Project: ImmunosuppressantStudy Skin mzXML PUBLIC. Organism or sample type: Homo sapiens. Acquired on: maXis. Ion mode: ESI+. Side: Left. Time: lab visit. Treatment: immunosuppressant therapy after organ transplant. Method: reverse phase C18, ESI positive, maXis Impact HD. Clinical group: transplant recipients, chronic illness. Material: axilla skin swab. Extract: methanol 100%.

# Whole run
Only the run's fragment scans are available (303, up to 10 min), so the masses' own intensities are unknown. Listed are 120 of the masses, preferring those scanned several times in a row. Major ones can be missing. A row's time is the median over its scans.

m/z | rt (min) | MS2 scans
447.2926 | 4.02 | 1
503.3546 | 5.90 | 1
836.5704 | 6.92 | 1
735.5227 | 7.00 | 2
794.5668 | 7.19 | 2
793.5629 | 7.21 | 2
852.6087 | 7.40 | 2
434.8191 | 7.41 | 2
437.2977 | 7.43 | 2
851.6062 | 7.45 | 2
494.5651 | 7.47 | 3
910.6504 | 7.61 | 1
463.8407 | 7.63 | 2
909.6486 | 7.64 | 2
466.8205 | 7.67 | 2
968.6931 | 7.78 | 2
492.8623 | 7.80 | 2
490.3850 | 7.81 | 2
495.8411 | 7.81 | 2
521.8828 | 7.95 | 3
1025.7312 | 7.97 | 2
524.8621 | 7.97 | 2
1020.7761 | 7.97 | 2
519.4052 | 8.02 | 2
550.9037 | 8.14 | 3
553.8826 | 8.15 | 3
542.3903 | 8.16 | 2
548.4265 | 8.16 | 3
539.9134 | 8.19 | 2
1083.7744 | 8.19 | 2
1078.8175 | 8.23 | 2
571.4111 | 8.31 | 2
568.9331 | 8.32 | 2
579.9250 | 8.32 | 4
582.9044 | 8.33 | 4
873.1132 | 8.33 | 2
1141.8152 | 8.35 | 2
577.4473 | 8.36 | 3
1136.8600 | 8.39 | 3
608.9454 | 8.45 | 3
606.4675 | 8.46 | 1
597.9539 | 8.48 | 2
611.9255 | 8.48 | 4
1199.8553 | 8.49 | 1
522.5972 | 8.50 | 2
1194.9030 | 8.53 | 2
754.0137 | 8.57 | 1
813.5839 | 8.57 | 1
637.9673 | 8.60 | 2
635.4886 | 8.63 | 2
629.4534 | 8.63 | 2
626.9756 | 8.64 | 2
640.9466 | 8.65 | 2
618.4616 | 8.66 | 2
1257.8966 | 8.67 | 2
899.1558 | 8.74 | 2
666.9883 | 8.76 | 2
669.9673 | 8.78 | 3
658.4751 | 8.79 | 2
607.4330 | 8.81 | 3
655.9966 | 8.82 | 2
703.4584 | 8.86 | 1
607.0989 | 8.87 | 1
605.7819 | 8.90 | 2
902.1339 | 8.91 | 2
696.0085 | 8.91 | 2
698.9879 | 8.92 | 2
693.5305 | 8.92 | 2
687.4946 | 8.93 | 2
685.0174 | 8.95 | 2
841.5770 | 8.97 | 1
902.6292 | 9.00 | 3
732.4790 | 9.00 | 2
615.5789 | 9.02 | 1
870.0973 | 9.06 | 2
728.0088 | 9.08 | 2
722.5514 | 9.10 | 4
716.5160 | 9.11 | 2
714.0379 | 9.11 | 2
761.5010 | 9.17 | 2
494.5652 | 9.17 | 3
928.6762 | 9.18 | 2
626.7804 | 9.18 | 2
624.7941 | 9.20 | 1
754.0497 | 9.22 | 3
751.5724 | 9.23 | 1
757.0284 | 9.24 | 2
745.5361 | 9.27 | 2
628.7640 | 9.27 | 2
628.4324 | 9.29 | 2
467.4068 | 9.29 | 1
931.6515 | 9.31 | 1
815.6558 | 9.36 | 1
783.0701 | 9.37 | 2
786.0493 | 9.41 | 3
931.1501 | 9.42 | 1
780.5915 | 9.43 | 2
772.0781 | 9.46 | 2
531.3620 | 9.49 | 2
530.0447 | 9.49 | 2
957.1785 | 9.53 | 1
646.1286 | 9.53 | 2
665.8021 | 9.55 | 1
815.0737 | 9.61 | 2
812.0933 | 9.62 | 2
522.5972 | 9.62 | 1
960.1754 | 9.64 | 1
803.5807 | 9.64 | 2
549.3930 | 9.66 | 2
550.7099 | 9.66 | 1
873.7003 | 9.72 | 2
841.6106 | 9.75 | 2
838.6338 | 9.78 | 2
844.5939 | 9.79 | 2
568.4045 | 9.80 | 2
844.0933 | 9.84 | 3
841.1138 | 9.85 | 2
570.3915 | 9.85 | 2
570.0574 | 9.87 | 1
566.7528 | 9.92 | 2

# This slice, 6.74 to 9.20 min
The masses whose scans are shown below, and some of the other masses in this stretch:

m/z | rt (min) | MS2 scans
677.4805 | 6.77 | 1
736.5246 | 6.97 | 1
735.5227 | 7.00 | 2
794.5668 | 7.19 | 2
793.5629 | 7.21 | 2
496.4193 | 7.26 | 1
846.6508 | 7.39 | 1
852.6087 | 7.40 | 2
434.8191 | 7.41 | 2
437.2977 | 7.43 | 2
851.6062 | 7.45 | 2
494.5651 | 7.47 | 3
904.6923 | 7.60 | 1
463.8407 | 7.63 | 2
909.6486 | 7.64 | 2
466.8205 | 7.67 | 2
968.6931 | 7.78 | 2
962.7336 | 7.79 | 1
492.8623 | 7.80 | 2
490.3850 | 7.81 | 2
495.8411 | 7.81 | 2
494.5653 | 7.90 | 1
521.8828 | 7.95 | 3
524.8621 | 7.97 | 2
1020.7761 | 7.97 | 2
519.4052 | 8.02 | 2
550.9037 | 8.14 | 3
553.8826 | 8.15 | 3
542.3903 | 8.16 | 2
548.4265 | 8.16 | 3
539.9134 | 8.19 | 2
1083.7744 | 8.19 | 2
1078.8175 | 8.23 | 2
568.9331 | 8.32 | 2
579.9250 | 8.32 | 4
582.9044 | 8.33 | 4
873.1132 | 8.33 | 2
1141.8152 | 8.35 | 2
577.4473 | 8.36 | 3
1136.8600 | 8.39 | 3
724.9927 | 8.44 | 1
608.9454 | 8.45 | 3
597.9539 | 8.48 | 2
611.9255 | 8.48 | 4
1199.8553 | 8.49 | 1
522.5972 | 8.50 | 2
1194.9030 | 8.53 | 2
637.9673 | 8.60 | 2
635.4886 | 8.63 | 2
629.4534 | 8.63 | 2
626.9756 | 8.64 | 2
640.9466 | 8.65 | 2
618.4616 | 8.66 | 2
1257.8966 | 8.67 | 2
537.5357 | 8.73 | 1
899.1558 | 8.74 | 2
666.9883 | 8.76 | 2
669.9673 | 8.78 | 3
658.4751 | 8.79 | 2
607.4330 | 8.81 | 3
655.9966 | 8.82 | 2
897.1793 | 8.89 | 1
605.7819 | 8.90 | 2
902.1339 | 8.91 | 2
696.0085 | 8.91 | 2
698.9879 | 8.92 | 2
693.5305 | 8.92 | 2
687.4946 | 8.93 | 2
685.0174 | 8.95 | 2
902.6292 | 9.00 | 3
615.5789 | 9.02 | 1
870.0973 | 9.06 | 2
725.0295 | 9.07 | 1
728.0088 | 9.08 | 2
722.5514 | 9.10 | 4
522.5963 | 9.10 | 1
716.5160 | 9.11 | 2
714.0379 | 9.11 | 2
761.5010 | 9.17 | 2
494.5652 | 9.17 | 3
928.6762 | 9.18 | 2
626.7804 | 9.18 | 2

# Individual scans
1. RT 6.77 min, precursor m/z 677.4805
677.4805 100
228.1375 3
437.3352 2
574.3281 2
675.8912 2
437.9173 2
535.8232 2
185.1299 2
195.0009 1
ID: Tentative composition C34H70NaO11+. Another ion of the same compound would help confirm this.

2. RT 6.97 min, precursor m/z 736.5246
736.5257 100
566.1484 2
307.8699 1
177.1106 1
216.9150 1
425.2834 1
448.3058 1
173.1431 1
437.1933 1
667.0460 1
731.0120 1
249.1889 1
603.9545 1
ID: Tentative composition C42H75NO7P+. A better scan would help confirm this.

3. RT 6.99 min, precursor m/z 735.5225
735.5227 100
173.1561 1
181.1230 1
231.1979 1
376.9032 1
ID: Tentative composition C37H76NaO12+. Another ion of the same compound would help confirm this.

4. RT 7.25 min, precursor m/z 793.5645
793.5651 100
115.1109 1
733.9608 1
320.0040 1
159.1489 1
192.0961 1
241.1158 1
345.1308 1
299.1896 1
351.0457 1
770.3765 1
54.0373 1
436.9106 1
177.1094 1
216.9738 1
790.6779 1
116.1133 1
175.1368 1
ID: Tentative composition C40H82NaO13+. Another ion of the same compound would help confirm this.

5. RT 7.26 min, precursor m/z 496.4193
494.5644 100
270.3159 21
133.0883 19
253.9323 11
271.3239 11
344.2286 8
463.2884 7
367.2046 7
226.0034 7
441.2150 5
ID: Tentative composition C26H58NO7+. A better scan would help confirm this. Some main peaks are unassigned, so the spectrum may be mixed.

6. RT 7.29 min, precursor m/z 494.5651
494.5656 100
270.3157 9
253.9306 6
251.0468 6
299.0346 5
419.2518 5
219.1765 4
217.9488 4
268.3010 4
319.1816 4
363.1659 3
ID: [M]+ of C34H72N; a weak lead is Dihexadecyldimethylammonium, CCCCCCCCCCCCCCCC[N+](C)(C)CCCCCCCCCCCCCCCC or something close to it.

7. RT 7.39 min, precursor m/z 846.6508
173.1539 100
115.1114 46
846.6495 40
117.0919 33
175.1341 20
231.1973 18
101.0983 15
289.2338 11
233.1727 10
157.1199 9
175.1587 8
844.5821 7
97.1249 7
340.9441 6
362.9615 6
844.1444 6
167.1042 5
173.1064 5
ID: C43H92NO14+; most likely C43H88O14 as [M+NH4]+. No structure assigned. Likely class: Organooxygen compounds. A better scan would help confirm this.
Candidates for C43H88O14 [M+NH4]+, with the chance of each: CCCCOCC(C)OCC(C)OCC(C)OCC(C)OCC(C)OCC(C)OCC(C)OCC(C)OCC(C)OCC(C)OCC(C)OCC(C)OCC(C)O (in silico) (0.12); CCCCOC(C)COC(C)COC(C)COC(C)COC(C)COC(C)COC(C)COC(C)COC(C)COC(C)COC(C)COC(C)COC(C)CO (0.07); none of these (0.81)
Annotated peaks: 846.6495 C43H92NO14+ (precursor); 231.1973 C16H25N+•; 117.0919 C6H13O2+; 115.1114 C7H15O+

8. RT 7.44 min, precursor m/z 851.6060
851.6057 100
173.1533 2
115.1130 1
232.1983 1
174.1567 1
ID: Comes out with scan 7, and together they fit one molecule, C43H88O14, as [M+NH4]+ there and [M+Na]+ here. So this ion is probably C43H88NaO14+.

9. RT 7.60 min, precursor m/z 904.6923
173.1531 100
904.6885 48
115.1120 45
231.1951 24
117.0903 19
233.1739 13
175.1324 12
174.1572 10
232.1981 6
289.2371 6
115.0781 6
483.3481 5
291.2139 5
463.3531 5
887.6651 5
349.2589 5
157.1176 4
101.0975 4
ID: Tentative composition C46H98NO15+.
Candidates for C46H94O15 [M+NH4]+, with the chance of each: CCCCOCC(C)OCC(C)OCC(C)OCC(C)OCC(C)OCC(C)OCC(C)OCC(C)OCC(C)OCC(C)OCC(C)OCC(C)OCC(C)OCC(C)O (0.43); CCCCOC(C)COC(C)COC(C)COC(C)COC(C)COC(C)COC(C)COC(C)COC(C)COC(C)COC(C)COC(C)COC(C)COC(C)CO (0.09); none of these (0.48)
Annotated peaks: 904.6885 C46H98NO15+ (precursor); 887.6651 C46H95O15+ (NH3 lost); 483.3481 C31H47O4+; 349.2589 C18H37O6+; 289.2371 C16H33O4+; 233.1739 C12H25O4+; 231.1951 C13H27O3+; 117.0903 C6H13O2+; 115.1120 C7H15O+

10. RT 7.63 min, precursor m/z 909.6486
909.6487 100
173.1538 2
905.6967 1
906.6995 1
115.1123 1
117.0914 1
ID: Tentative composition C46H94NaO15+. Another ion of the same compound would help confirm this.
Annotated peaks: 909.6487 C46H94NaO15+ (precursor); 117.0914 C6H13O2+; 115.1123 C7H15O+

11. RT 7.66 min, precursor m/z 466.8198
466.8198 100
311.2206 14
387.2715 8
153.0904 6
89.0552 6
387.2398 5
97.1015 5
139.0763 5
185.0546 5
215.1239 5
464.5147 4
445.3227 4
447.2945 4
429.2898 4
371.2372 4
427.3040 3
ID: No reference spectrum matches. Formula: undetermined. By mass alone: 139.0763 C8H11O2+, 97.1015 C7H13+.

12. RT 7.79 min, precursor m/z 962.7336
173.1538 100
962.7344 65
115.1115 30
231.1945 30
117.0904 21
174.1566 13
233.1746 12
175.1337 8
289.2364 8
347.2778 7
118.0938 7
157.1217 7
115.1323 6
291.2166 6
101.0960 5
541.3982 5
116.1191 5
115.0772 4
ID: Tentative composition C49H104NO16+.
Candidates for C49H100O16 [M+NH4]+, with the chance of each: CCCCOCC(C)OCC(C)OCC(C)OCC(C)OCC(C)OCC(C)OCC(C)OCC(C)OCC(C)OCC(C)OCC(C)OCC(C)OCC(C)OCC(C)OCC(C)O (in silico) (0.13); none of these (0.87)
Annotated peaks: 962.7344 C49H104NO16+ (precursor); 541.3982 C27H57O10+; 347.2778 C19H39O5+; 291.2166 C15H31O5+; 289.2364 C16H33O4+; 233.1746 C12H25O4+; 231.1945 C13H27O3+; 157.1217 C9H17O2+; 117.0904 C6H13O2+; 115.1115 C7H15O+; 101.0960 C6H13O+

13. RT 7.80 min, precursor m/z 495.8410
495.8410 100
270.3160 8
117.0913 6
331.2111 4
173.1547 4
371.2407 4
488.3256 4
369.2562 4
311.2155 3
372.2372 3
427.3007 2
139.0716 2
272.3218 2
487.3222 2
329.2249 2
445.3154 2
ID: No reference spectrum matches. Formula: undetermined. By mass alone: 117.0913 C6H13O2+.

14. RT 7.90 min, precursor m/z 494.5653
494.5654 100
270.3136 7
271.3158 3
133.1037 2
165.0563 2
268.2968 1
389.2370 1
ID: Tentative composition C34H72N+. A better scan would help confirm this.

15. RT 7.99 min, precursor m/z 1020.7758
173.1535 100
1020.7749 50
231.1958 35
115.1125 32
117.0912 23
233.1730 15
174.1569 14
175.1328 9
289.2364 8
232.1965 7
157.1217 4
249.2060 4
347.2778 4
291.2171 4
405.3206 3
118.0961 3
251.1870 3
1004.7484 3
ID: Tentative composition C52H110NO17+.
Candidates for C52H106O17 [M+NH4]+, with the chance of each: CCCCOCC(C)OCC(C)OCC(C)OCC(C)OCC(C)OCC(C)OCC(C)OCC(C)OCC(C)OCC(C)OCC(C)OCC(C)OCC(C)OCC(C)OCC(C)OCC(C)O (0.48); none of these (0.52)
Annotated peaks: 1020.7749 C52H110NO17+ (precursor); 289.2364 C16H33O4+; 249.2060 C13H29O4+; 231.1958 C13H27O3+; 157.1217 C9H17O2+; 117.0912 C6H13O2+; 115.1125 C7H15O+

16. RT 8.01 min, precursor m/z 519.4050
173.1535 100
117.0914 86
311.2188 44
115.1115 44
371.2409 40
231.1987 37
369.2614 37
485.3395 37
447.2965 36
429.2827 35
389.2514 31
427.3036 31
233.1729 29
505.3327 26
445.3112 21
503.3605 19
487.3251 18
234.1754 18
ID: Tentative composition C32H55O5+. A better scan would help confirm this. Some main peaks are unassigned, so the spectrum may be mixed.

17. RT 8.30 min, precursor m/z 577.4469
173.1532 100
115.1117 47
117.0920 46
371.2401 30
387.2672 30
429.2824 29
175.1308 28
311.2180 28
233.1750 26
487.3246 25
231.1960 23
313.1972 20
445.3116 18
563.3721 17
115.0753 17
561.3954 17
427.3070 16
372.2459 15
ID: Tentative composition C35H61O6+. A better scan would help confirm this.

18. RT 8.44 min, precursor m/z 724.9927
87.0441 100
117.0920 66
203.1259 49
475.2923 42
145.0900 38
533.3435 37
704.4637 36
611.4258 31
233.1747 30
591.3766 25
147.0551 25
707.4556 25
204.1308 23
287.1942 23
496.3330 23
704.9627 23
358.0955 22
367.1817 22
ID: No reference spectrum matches. Formula: undetermined. By mass alone: 117.0920 C6H13O2+, 87.0441 C4H7O2+.

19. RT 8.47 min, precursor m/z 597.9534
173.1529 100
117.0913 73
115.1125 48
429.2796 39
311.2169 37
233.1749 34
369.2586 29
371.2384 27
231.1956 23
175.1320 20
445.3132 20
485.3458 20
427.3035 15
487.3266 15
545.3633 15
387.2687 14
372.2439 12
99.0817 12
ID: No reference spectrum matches. Formula: undetermined. By mass alone: 117.0913 C6H13O2+, 115.1125 C7H15O+.

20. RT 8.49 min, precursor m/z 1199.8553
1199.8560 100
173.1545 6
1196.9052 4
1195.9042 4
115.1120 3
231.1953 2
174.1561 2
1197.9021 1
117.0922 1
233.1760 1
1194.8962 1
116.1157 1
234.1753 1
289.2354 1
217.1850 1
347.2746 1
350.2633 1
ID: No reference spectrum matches. Formula: undetermined. By mass alone: 115.1120 C7H15O+.

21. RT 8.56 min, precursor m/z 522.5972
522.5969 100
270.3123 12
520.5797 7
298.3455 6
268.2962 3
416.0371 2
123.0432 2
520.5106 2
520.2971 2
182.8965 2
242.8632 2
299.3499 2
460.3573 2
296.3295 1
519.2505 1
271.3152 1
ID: The ion is C36H76N+.

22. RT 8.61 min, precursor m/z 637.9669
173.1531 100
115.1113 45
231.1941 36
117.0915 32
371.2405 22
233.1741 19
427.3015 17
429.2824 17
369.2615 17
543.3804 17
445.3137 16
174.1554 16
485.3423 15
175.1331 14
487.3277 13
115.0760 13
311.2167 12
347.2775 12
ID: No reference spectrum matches. Formula: undetermined. By mass alone: 117.0915 C6H13O2+, 115.0760 C6H11O2+.

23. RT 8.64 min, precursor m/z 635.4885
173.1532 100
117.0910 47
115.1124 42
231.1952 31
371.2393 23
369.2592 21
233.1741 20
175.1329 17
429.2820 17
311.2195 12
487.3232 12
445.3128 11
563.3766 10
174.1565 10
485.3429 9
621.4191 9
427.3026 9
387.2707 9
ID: Tentative composition C38H67O7+. A better scan would help confirm this.
Annotated peaks: 233.1741 C12H25O4+; 231.1952 C13H27O3+; 117.0910 C6H13O2+; 115.1124 C7H15O+

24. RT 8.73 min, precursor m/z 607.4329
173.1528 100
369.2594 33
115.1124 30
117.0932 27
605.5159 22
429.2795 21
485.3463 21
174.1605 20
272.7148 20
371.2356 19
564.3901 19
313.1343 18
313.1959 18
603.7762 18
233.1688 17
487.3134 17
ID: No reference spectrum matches. Formula: undetermined. By mass alone: 115.1124 C7H15O+.

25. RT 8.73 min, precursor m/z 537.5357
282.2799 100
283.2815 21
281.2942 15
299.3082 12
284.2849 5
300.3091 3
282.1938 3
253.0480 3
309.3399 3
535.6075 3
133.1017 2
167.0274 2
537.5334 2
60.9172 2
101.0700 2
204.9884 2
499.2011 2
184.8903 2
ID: Tentative composition C34H69N2O2+. A better scan would help confirm this.
Candidates for C34H68N2O2 [M+H]+, with the chance of each: N-[2-(hexadecanoylamino)ethyl]hexadecanamide, CCCCCCCCCCCCCCCC(=O)NCCNC(=O)CCCCCCCCCCCCCCC (0.25); 2-hexyl-N-[2-(2-hexyldecanoylamino)ethyl]decanamide, CCCCCCCCC(CCCCCC)C(=O)NCCNC(=O)C(CCCCCC)CCCCCCCC (0.03); none of these (0.72)
Annotated peaks: 537.5334 C34H69N2O2+ (precursor); 282.2799 C18H36NO+; 281.2942 C18H37N2+

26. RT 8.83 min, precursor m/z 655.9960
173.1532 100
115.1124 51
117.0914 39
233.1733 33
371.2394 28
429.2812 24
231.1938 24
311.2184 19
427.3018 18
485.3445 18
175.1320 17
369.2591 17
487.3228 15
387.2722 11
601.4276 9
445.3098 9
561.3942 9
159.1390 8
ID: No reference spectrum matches. Formula: undetermined. By mass alone: 159.1390 C9H19O2+, 117.0914 C6H13O2+, 115.1124 C7H15O+.

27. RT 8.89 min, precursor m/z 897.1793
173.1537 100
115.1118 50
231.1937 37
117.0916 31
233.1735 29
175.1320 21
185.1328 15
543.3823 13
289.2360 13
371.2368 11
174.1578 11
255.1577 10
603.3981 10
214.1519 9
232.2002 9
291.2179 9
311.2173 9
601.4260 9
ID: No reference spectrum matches. Formula: undetermined. By mass alone: 117.0916 C6H13O2+.

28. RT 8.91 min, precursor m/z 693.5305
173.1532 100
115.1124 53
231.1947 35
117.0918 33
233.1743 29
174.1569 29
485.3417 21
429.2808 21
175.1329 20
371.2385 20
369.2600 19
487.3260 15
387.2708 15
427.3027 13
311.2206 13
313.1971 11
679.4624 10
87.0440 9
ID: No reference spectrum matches. Formula: undetermined. By mass alone: 117.0918 C6H13O2+, 115.1124 C7H15O+, 87.0440 C4H7O2+.

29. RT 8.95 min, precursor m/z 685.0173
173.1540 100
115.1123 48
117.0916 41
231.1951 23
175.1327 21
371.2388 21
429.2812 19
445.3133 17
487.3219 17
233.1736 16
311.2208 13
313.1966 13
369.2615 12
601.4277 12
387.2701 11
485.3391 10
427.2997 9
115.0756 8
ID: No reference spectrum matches. Formula: undetermined. By mass alone: 117.0916 C6H13O2+, 115.1123 C7H15O+.

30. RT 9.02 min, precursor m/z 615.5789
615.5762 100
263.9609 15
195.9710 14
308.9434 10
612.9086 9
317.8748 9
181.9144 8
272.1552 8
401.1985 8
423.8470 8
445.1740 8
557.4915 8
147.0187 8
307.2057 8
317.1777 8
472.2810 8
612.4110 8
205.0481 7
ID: Tentative composition C38H76N2NaO2+. Another ion of the same compound would help confirm this.

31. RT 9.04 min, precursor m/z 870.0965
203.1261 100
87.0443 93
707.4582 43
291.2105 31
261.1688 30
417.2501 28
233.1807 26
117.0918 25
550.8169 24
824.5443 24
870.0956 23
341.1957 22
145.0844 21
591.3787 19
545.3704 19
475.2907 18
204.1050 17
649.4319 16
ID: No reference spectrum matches. Formula: undetermined. By mass alone: 117.0918 C6H13O2+, 87.0443 C4H7O2+.

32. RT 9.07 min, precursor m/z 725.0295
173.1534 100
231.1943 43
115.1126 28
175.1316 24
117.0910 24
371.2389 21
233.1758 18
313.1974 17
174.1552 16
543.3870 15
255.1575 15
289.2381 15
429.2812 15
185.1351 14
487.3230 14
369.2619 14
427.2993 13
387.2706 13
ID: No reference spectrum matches. Formula: undetermined. By mass alone: 115.1126 C7H15O+.

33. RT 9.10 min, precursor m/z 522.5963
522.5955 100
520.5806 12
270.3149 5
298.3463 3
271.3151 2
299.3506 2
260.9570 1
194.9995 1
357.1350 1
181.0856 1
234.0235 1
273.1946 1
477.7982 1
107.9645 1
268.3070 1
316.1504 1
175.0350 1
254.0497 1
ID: The ion is C36H76N+.

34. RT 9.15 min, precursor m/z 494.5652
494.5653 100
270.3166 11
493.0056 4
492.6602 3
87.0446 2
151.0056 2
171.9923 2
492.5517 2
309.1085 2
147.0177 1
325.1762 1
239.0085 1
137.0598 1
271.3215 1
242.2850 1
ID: Tentative composition C34H72N+.

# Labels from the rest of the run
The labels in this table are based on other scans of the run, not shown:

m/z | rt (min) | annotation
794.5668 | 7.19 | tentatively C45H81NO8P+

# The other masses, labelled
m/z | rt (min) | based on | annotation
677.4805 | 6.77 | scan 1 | tentatively C34H70NaO11+
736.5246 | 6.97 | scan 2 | tentatively C42H75NO7P+
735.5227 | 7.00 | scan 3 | tentatively C37H76NaO12+
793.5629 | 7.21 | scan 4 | tentatively C40H82NaO13+
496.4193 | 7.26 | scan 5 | tentatively C26H58NO7+ (the spectrum may be mixed)
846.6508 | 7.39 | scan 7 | probably C43H88O14 [M+NH4]+
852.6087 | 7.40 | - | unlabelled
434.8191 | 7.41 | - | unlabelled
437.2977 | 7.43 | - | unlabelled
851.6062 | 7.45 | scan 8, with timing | probably [M+Na]+ of the molecule that gives 846.6508 (C43H88O14)
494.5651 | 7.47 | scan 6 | tentatively Dihexadecyldimethylammonium or an isomer, C34H72N [M]+, usually a lab contaminant
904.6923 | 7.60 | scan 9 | tentatively C46H98NO15+
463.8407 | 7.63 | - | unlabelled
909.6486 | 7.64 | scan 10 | tentatively C46H94NaO15+
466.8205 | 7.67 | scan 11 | unlabelled
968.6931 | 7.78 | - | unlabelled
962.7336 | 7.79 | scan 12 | tentatively C49H104NO16+
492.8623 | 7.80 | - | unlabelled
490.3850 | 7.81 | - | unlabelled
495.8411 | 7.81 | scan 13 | unlabelled
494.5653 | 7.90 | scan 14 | tentatively C34H72N+
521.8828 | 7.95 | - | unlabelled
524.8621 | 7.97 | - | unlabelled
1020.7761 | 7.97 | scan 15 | tentatively C52H110NO17+
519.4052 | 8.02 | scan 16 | tentatively C32H55O5+ (the spectrum may be mixed)
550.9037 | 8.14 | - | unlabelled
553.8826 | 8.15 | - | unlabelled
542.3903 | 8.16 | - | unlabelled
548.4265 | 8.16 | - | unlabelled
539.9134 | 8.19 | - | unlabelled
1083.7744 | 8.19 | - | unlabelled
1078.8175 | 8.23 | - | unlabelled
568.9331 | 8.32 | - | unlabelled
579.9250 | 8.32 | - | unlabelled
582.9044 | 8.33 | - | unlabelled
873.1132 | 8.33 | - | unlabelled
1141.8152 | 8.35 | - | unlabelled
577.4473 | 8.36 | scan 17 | tentatively C35H61O6+
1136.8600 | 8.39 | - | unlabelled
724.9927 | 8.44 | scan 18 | unlabelled
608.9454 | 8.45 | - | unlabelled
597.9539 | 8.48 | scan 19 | unlabelled
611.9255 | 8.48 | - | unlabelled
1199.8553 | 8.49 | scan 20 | unlabelled
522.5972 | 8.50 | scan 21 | probably C36H76N+
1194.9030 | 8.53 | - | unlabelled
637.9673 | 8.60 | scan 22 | unlabelled
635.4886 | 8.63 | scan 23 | tentatively C38H67O7+
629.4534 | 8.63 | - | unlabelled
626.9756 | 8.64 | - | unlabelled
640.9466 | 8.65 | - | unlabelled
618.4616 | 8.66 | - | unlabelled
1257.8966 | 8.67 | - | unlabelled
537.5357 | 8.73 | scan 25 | tentatively C34H69N2O2+
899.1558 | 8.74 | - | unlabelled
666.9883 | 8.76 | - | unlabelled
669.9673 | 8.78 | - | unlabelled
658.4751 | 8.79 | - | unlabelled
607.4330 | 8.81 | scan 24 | unlabelled
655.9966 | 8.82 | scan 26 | unlabelled
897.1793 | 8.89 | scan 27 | unlabelled
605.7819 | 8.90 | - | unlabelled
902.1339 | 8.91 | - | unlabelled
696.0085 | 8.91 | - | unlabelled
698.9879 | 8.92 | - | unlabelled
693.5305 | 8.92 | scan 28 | unlabelled
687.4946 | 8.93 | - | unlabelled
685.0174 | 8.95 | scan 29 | unlabelled
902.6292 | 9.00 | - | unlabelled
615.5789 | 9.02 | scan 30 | tentatively C38H76N2NaO2+
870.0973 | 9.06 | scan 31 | unlabelled
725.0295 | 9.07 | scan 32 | unlabelled
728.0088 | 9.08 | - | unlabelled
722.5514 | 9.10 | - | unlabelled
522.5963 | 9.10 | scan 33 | probably C36H76N+
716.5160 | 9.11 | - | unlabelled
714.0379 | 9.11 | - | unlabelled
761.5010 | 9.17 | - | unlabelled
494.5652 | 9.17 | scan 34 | tentatively C34H72N+
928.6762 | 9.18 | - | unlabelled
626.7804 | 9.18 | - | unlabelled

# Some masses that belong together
- At 7.39 min, 2 masses probably come from one molecule, C43H88O14: 846.6508 [M+NH4]+ and 851.6062 [M+Na]+.